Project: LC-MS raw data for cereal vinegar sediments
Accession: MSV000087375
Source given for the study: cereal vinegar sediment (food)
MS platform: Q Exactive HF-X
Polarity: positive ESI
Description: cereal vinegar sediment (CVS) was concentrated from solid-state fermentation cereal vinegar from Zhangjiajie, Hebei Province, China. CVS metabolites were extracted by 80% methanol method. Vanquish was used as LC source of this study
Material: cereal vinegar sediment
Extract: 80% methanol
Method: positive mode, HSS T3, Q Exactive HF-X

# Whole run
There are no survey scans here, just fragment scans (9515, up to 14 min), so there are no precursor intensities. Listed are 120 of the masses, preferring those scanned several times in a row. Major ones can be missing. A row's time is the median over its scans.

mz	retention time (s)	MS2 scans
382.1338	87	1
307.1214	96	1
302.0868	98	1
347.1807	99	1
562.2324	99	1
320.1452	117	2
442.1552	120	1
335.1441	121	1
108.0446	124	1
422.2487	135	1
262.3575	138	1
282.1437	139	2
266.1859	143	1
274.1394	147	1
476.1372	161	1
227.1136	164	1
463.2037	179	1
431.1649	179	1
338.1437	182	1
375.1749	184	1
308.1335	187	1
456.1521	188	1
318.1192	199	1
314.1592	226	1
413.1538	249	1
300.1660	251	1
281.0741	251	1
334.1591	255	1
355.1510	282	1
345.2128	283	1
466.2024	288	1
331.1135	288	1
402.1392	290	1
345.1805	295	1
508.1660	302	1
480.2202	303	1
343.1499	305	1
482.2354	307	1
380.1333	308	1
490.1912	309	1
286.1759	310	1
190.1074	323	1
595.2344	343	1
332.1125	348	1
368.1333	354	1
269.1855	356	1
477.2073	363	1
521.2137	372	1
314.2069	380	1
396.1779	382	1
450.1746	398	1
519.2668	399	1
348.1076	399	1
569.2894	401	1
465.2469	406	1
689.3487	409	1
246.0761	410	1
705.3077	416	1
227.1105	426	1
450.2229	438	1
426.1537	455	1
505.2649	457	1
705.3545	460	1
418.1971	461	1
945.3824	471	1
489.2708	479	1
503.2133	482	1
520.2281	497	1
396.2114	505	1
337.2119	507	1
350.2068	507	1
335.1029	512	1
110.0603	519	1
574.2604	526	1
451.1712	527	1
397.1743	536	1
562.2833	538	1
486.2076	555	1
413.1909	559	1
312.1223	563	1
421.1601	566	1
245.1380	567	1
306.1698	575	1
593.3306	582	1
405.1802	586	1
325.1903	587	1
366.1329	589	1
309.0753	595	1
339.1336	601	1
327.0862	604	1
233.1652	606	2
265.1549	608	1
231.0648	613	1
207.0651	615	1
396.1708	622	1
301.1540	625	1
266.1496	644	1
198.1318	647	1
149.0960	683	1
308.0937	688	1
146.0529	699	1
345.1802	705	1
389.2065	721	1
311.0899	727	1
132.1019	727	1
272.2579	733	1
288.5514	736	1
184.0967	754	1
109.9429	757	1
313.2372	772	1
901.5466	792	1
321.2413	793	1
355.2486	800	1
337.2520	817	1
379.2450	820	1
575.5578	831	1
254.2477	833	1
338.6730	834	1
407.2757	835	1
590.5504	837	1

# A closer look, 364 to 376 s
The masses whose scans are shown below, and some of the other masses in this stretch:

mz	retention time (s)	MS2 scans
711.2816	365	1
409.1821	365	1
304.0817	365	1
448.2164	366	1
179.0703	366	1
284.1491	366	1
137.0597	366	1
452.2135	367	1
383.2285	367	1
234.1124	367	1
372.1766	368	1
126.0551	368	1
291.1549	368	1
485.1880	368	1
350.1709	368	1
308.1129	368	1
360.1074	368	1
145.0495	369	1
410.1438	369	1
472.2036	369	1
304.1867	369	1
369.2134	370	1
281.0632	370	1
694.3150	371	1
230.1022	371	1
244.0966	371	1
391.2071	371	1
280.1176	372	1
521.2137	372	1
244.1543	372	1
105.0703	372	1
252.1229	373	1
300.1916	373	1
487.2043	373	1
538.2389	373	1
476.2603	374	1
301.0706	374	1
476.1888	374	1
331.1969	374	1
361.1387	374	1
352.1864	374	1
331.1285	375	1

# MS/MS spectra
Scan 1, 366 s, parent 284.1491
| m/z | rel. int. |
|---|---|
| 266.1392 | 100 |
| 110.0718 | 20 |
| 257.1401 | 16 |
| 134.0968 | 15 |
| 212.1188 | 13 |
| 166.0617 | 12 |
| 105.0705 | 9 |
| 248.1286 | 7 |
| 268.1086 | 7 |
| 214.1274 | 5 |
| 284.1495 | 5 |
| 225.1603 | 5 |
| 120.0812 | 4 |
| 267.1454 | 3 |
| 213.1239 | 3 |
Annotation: Ion C14H22NO5+, likely [M+H]+ of C14H21NO5; structure open.
Annotated peaks: 105.0705 C8H9+ (C6H13NO5 lost); 120.0812 C8H10N+ (C6H12O5 lost); 134.0968 C9H12N+ (C5H10O5 lost); 248.1286 C14H18NO3+ (2 H2O lost); 257.1401 C13H21O5+ (HCN lost); 266.1392 C14H20NO4+ (H2O lost); 284.1495 C14H22NO5+ (precursor)

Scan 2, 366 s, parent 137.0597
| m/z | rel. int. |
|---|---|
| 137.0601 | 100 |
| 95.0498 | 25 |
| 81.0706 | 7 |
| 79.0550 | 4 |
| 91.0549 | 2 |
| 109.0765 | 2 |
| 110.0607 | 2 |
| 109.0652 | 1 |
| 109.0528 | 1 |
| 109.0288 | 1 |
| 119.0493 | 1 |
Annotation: The ion is C8H9O2+.
Annotated peaks: 79.0550 C6H7+ (C2H2O2 lost); 81.0706 C6H9+ (C2O2 lost); 91.0549 C7H7+ (CH2O2 lost); 95.0498 C6H7O+ (C2H2O lost); 109.0288 C6H5O2+ (C2H4 lost); 109.0652 C7H9O+ (CO lost); 119.0493 C8H7O+ (H2O lost); 137.0601 C8H9O2+ (precursor)

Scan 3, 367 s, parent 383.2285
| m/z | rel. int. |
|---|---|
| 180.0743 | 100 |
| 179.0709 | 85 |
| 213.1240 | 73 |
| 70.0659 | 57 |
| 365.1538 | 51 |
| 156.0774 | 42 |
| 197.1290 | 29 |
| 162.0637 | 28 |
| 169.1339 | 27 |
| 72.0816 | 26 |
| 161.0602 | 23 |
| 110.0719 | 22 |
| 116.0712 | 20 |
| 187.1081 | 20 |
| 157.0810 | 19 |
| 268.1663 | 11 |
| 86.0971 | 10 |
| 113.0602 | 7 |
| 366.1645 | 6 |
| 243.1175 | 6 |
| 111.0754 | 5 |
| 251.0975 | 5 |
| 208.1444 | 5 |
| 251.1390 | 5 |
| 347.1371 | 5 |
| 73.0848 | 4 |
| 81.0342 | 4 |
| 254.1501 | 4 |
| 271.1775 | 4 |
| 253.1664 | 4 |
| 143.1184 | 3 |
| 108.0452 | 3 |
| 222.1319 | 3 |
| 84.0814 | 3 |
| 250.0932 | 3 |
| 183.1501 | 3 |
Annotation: Ion C18H31N4O5+, likely [M+H]+ of C18H30N4O5; structure open.
Annotated peaks: 70.0659 C4H8N+; 72.0816 C4H10N+; 86.0971 C5H12N+; 110.0719 C5H8N3+; 113.0602 C6H9O2+; 116.0712 C5H10NO2+; 156.0774 C6H10N3O2+; 161.0602 C10H9O2+; 169.1339 C9H17N2O+; 179.0709 C10H11O3+; 187.1081 C8H15N2O3+ (C10H16N2O2 lost); 197.1290 C10H17N2O2+ (C8H14N2O3 lost); 208.1444 C11H18N3O+ (C7H13NO4 lost); 213.1240 C10H17N2O3+ (C8H14N2O2 lost); 268.1663 C13H22N3O3+ (C5H9NO2 lost)

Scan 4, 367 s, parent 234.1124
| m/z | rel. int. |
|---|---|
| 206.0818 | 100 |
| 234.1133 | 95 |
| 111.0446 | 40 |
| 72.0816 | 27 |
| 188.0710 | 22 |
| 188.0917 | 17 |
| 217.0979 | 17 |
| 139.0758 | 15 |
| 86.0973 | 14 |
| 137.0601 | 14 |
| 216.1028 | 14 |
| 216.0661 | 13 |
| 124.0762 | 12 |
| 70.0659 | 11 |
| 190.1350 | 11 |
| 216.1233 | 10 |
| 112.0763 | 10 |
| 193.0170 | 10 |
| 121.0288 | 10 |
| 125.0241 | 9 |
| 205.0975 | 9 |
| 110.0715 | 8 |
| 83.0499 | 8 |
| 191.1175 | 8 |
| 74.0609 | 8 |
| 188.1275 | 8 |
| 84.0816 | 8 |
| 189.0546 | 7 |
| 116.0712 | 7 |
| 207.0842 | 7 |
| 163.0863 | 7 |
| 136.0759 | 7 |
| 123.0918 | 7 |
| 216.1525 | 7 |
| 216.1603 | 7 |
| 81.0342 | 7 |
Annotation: The ion is C13H16NO3+.
Annotated peaks: 70.0659 C4H8N+ (C9H8O3 lost); 72.0816 C4H10N+ (C9H6O3 lost); 74.0609 C3H8NO+ (C10H8O2 lost); 81.0342 C5H5O+ (C8H11NO2 lost); 83.0499 C5H7O+ (C8H9NO2 lost); 84.0816 C5H10N+ (C8H6O3 lost); 86.0973 C5H12N+ (C8H4O3 lost); 111.0446 C6H7O2+ (C7H9NO lost); 112.0763 C6H10NO+ (C7H6O2 lost); 116.0712 C5H10NO2+ (C8H6O lost); 121.0288 C7H5O2+ (C6H11NO lost); 124.0762 C7H10NO+ (C6H6O2 lost); 125.0241 C6H5O3+ (C7H11N lost); 136.0759 C8H10NO+ (C5H6O2 lost); 137.0601 C8H9O2+ (C5H7NO lost); 139.0758 C8H11O2+ (C5H5NO lost); 188.0710 C11H10NO2+ (C2H6O lost); 189.0546 C11H9O3+ (C2H7N lost); 206.0818 C11H12NO3+ (C2H4 lost); 216.1028 C13H14NO2+ (H2O lost); 234.1133 C13H16NO3+ (precursor)

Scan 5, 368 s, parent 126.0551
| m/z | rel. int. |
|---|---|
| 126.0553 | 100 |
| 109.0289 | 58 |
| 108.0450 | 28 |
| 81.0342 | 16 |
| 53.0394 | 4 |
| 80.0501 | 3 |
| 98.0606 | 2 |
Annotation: The ion is C6H8NO2+. Possibly formed in the source.
Annotated peaks: 53.0394 C4H5+ (C2H3NO2 lost); 80.0501 C5H6N+ (CH2O2 lost); 81.0342 C5H5O+ (CH3NO lost); 108.0450 C6H6NO+ (H2O lost); 109.0289 C6H5O2+ (NH3 lost); 126.0553 C6H8NO2+ (precursor)

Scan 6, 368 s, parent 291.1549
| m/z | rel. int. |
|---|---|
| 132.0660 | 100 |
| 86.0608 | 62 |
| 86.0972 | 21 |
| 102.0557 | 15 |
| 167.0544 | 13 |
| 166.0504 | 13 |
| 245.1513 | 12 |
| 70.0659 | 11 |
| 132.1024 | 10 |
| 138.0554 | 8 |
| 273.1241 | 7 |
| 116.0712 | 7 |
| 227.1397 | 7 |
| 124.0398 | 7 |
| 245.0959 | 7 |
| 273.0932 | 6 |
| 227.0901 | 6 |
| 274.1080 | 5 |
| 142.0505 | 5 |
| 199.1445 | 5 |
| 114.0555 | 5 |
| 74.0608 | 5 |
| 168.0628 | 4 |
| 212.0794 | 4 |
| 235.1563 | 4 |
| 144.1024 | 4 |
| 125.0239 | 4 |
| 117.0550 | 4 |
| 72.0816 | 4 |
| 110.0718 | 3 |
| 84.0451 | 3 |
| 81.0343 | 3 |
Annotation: Ion C12H23N2O6+, likely [M+H]+ of C12H22N2O6; structure open. Likely class: Carboxylic acids and derivatives.
Annotated peaks: 70.0659 C4H8N+; 74.0608 C3H8NO+; 86.0608 C4H8NO+; 86.0972 C5H12N+; 102.0557 C4H8NO2+ (C8H15NO4 lost); 114.0555 C5H8NO2+ (C7H15NO4 lost); 116.0712 C5H10NO2+ (C7H13NO4 lost); 124.0398 C6H6NO2+; 132.0660 C5H10NO3+ (C7H13NO3 lost); 132.1024 C6H14NO2+ (C6H9NO4 lost); 138.0554 C7H8NO2+; 142.0505 C6H8NO3+ (C6H15NO3 lost); 144.1024 C7H14NO2+ (C5H9NO4 lost); 199.1445 C10H19N2O2+ (C2H4O4 lost); 227.1397 C11H19N2O3+ (CH2O2 + H2O lost); 245.1513 C11H21N2O4+ (CH2O2 lost)

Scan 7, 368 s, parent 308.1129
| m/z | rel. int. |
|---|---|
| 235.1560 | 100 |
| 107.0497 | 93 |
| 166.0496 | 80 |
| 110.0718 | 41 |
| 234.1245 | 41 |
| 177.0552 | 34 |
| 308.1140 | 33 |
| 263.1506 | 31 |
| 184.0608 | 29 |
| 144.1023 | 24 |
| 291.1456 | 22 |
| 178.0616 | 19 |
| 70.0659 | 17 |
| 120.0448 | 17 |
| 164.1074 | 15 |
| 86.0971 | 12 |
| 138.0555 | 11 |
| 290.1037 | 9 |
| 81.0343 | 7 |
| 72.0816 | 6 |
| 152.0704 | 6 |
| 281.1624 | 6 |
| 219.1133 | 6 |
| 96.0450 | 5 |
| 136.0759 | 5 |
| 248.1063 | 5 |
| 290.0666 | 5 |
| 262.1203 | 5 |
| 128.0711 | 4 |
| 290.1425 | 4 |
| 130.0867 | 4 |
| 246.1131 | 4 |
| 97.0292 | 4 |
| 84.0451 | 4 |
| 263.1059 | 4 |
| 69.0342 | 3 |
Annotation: Ion formula probably C15H18NO6+.

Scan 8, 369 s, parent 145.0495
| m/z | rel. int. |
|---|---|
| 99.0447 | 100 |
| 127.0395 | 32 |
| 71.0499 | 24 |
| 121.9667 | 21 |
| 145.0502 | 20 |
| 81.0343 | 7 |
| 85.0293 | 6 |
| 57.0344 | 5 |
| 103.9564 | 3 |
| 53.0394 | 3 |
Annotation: The ion is C6H9O4+.
Annotated peaks: 57.0344 C3H5O+ (C3H4O3 lost); 71.0499 C4H7O+ (C2H2O3 lost); 81.0343 C5H5O+ (CH2O2 + H2O lost); 85.0293 C4H5O2+ (C2H4O2 lost); 99.0447 C5H7O2+ (CH2O2 lost); 127.0395 C6H7O3+ (H2O lost); 145.0502 C6H9O4+ (precursor)

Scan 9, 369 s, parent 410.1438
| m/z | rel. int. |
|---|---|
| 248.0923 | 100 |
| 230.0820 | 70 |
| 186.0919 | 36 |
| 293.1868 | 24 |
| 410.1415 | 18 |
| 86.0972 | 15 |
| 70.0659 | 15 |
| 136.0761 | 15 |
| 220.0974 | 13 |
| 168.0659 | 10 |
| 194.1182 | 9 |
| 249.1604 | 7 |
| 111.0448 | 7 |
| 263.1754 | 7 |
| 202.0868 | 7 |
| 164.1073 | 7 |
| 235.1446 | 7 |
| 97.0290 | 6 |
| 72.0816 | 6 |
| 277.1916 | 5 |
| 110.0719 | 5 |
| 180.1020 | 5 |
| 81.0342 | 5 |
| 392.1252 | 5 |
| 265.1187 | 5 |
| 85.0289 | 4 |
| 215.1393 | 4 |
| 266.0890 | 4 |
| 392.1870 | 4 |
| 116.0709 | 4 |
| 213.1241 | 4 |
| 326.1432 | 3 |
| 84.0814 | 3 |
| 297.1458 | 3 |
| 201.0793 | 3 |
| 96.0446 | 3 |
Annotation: Mass differences fit C6H10O5 to 248.0923, C6H12O6 to 230.0820. Low-mass fragments fit 168.0659 C8H10NO3+, 164.1073 C10H14NO+, 136.0761 C8H10NO+, 111.0448 C6H7O2+, 110.0719 C5H8N3+, 97.0290 C5H5O2+, 86.0972 C5H12N+, 72.0816 C4H10N+, 70.0659 C4H8N+. Formula: undetermined. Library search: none.

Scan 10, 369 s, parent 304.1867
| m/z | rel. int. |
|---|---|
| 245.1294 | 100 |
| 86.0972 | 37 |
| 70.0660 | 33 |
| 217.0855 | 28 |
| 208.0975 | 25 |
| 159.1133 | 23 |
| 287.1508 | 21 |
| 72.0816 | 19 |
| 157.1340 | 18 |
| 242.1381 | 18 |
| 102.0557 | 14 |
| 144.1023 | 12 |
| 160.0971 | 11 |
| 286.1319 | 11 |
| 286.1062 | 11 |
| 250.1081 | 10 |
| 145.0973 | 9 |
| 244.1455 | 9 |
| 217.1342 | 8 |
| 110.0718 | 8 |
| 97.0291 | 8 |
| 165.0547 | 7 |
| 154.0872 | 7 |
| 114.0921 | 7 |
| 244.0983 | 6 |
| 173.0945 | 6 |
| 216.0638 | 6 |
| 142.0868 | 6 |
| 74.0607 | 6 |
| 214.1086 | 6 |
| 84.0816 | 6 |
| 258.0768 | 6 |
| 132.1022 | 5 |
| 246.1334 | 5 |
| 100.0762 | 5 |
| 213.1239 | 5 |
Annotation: Low-mass fragments fit 159.1133 C7H15N2O2+, 157.1340 C8H17N2O+, 154.0872 C8H12NO2+, 145.0973 C6H13N2O2+, 144.1023 C7H14NO2+, 142.0868 C7H12NO2+, 132.1022 C6H14NO2+, 114.0921 C6H12NO+, 110.0718 C5H8N3+, 102.0557 C4H8NO2+, 100.0762 C5H10NO+, 97.0291 C5H5O2+, 86.0972 C5H12N+, 84.0816 C5H10N+, 74.0607 C3H8NO+, 72.0816 C4H10N+, 70.0660 C4H8N+. Formula: undetermined. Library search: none.

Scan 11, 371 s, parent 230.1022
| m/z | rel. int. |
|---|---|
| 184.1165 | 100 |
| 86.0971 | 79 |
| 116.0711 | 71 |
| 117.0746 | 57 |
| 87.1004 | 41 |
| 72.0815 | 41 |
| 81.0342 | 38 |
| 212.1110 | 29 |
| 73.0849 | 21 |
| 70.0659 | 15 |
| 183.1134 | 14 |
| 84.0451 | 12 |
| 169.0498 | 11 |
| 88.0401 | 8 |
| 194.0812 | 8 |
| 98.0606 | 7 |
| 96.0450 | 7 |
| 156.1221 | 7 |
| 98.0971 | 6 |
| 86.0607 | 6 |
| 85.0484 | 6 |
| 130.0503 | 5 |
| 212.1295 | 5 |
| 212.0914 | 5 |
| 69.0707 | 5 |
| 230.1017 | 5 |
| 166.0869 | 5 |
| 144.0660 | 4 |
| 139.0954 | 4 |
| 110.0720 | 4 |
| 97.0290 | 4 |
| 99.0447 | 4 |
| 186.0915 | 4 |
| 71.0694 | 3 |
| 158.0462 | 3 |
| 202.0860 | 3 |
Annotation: Ion formula probably C10H16NO5+. Likely class: Carboxylic acids and derivatives.
Annotated peaks: 69.0707 C5H9+ (C5H7NO5 lost); 70.0659 C4H8N+ (C6H8O5 lost); 72.0815 C4H10N+ (C6H6O5 lost); 81.0342 C5H5O+ (C5H11NO4 lost); 84.0451 C4H6NO+ (C6H10O4 lost); 86.0607 C4H8NO+ (C6H8O4 lost); 86.0971 C5H12N+ (C5H4O5 lost); 88.0401 C3H6NO2+ (C7H10O3 lost); 96.0450 C5H6NO+ (C5H10O4 lost); 97.0290 C5H5O2+ (C5H11NO3 lost); 98.0606 C5H8NO+ (C5H8O4 lost); 98.0971 C6H12N+ (C4H4O5 lost); 99.0447 C5H7O2+ (C5H9NO3 lost); 116.0711 C5H10NO2+ (C5H6O3 lost); 130.0503 C5H8NO3+ (C5H8O2 lost); 144.0660 C6H10NO3+ (C4H6O2 lost); 166.0869 C9H12NO2+ (CH2O2 + H2O lost); 169.0498 C8H9O4+ (C2H7NO lost); 194.0812 C10H12NO3+ (2 H2O lost); 230.1017 C10H16NO5+ (precursor)

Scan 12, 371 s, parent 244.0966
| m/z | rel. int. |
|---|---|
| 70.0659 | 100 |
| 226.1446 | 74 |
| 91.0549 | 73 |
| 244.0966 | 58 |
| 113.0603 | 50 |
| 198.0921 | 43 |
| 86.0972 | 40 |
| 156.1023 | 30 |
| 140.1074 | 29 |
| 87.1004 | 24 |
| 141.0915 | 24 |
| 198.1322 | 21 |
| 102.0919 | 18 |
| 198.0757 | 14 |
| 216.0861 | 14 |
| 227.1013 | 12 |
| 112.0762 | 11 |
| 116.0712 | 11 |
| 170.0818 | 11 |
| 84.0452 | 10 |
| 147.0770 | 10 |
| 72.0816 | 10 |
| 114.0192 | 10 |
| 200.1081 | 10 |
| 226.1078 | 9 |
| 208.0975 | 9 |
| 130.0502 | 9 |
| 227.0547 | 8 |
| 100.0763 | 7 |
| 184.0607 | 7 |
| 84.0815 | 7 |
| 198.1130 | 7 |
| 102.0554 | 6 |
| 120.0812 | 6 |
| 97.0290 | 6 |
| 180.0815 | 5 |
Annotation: Ion formula probably C14H14NO3+.

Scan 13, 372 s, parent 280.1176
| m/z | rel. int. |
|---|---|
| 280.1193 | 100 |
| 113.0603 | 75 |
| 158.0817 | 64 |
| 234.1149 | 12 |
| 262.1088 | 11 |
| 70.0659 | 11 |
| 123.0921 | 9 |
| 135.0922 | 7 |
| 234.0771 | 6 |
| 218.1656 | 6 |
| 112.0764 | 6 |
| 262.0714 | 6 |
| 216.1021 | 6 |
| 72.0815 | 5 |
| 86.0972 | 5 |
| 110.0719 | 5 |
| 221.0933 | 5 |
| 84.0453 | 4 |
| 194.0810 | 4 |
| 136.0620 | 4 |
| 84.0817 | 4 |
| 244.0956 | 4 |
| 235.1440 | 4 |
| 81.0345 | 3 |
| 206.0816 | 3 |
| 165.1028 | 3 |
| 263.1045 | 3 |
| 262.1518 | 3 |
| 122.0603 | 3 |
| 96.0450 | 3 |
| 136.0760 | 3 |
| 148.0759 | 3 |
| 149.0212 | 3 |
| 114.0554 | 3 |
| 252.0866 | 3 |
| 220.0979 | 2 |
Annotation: Ion formula probably C14H18NO5+.
Annotated peaks: 70.0659 C4H8N+; 72.0815 C4H10N+; 81.0345 C5H5O+ (C9H13NO4 lost); 84.0453 C4H6NO+ (C10H12O4 lost); 84.0817 C5H10N+ (C9H8O5 lost); 86.0972 C5H12N+ (C9H6O5 lost); 112.0764 C6H10NO+ (C8H8O4 lost); 113.0603 C6H9O2+ (C8H9NO3 lost); 136.0620 C4H10NO4+ (C10H8O lost); 158.0817 C7H12NO3+ (C7H6O2 lost); 206.0816 C11H12NO3+ (C3H6O2 lost); 216.1021 C13H14NO2+ (CH2O2 + H2O lost); 234.0771 C12H12NO4+ (C2H6O lost); 262.1088 C14H16NO4+ (H2O lost); 280.1193 C14H18NO5+ (precursor)

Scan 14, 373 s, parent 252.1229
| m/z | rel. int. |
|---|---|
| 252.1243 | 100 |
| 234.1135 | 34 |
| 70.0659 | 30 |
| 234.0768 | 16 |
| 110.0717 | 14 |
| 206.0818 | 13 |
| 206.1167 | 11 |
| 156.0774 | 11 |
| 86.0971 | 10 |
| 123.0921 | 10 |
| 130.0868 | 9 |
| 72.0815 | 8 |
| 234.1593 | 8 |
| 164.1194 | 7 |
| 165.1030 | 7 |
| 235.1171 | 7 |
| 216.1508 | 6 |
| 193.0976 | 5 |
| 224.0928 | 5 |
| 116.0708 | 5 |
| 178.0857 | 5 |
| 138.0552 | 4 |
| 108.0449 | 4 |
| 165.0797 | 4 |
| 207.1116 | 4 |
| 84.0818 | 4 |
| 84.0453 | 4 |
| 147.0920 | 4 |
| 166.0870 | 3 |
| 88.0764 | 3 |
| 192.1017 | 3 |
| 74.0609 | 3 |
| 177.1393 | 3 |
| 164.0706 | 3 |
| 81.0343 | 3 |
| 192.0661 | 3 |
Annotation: Ion C13H18NO4+, likely [M+H]+ of C13H17NO4; structure open.
Annotated peaks: 70.0659 C4H8N+ (C9H10O4 lost); 72.0815 C4H10N+ (C9H8O4 lost); 74.0609 C3H8NO+ (C10H10O3 lost); 81.0343 C5H5O+ (C8H13NO3 lost); 84.0453 C4H6NO+ (C9H12O3 lost); 84.0818 C5H10N+ (C8H8O4 lost); 86.0971 C5H12N+ (C8H6O4 lost); 88.0764 C4H10NO+ (C9H8O3 lost); 108.0449 C6H6NO+ (C7H12O3 lost); 116.0708 C5H10NO2+ (C8H8O2 lost); 130.0868 C6H12NO2+ (C7H6O2 lost); 138.0552 C7H8NO2+ (C6H10O2 lost); 164.0706 C9H10NO2+ (C4H8O2 lost); 164.1194 C11H16O+•; 165.0797 C9H11NO2+•; 166.0870 C9H12NO2+ (C4H6O2 lost); 192.0661 C10H10NO3+ (C3H8O lost); 206.0818 C11H12NO3+ (C2H6O lost); 224.0928 C11H14NO4+ (C2H4 lost); 234.1135 C13H16NO3+ (H2O lost); 252.1243 C13H18NO4+ (precursor)

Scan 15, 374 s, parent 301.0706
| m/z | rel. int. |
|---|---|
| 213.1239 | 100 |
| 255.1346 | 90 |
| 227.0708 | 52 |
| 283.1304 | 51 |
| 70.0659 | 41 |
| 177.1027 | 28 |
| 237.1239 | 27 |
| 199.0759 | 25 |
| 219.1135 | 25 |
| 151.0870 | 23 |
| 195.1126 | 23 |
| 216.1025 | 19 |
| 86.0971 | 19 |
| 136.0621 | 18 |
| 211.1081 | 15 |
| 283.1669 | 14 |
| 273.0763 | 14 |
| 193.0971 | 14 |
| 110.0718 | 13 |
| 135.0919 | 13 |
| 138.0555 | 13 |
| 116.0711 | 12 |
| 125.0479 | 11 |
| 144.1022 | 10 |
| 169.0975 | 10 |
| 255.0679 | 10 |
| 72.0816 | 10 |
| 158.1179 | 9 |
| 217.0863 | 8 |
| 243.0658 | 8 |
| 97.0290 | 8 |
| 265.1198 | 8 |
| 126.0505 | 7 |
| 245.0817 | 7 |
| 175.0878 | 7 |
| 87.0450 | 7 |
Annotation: Mass differences fit CO to 273.0763, C2H2O3 to 227.0708. Low-mass fragments fit 151.0870 C8H11N2O+, 144.1022 C7H14NO2+, 138.0555 C7H8NO2+, 136.0621 C5H6N5+, 135.0919 C8H11N2+, 116.0711 C5H10NO2+, 110.0718 C5H8N3+, 97.0290 C5H5O2+, 87.0450 C4H7O2+, 86.0971 C5H12N+, 72.0816 C4H10N+, 70.0659 C4H8N+. Formula: undetermined. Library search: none.

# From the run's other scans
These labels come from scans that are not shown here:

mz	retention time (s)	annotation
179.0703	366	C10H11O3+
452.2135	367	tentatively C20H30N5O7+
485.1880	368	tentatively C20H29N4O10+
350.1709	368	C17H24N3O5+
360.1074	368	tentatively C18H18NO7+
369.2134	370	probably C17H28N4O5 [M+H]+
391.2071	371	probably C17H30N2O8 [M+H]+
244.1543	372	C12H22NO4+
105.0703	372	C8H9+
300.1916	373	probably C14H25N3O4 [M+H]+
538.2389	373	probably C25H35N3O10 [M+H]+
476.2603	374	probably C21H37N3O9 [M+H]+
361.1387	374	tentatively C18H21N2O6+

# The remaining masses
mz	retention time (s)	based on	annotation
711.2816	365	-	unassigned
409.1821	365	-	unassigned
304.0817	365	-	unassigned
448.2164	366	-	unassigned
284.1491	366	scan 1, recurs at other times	probably C14H21NO5 [M+H]+ (perhaps background, or a peak's tail)
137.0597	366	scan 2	C8H9O2+
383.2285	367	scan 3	probably C18H30N4O5 [M+H]+
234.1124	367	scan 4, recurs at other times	C13H16NO3+ (perhaps background, or a peak's tail)
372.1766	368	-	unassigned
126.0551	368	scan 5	C6H8NO2+
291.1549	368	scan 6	probably C12H22N2O6 [M+H]+
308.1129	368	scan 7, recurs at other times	tentatively C15H18NO6+ (perhaps background, or a peak's tail)
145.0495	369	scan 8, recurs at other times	C6H9O4+ (perhaps background, or a peak's tail)
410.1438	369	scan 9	unassigned
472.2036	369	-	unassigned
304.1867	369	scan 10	unassigned
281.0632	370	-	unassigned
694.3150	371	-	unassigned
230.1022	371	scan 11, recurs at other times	tentatively C10H16NO5+ (perhaps background, or a peak's tail)
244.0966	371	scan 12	tentatively C14H14NO3+
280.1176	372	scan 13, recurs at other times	tentatively C14H18NO5+ (perhaps background, or a peak's tail)
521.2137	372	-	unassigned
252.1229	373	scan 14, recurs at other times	probably C13H17NO4 [M+H]+ (perhaps background, or a peak's tail)
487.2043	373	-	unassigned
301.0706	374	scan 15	unassigned
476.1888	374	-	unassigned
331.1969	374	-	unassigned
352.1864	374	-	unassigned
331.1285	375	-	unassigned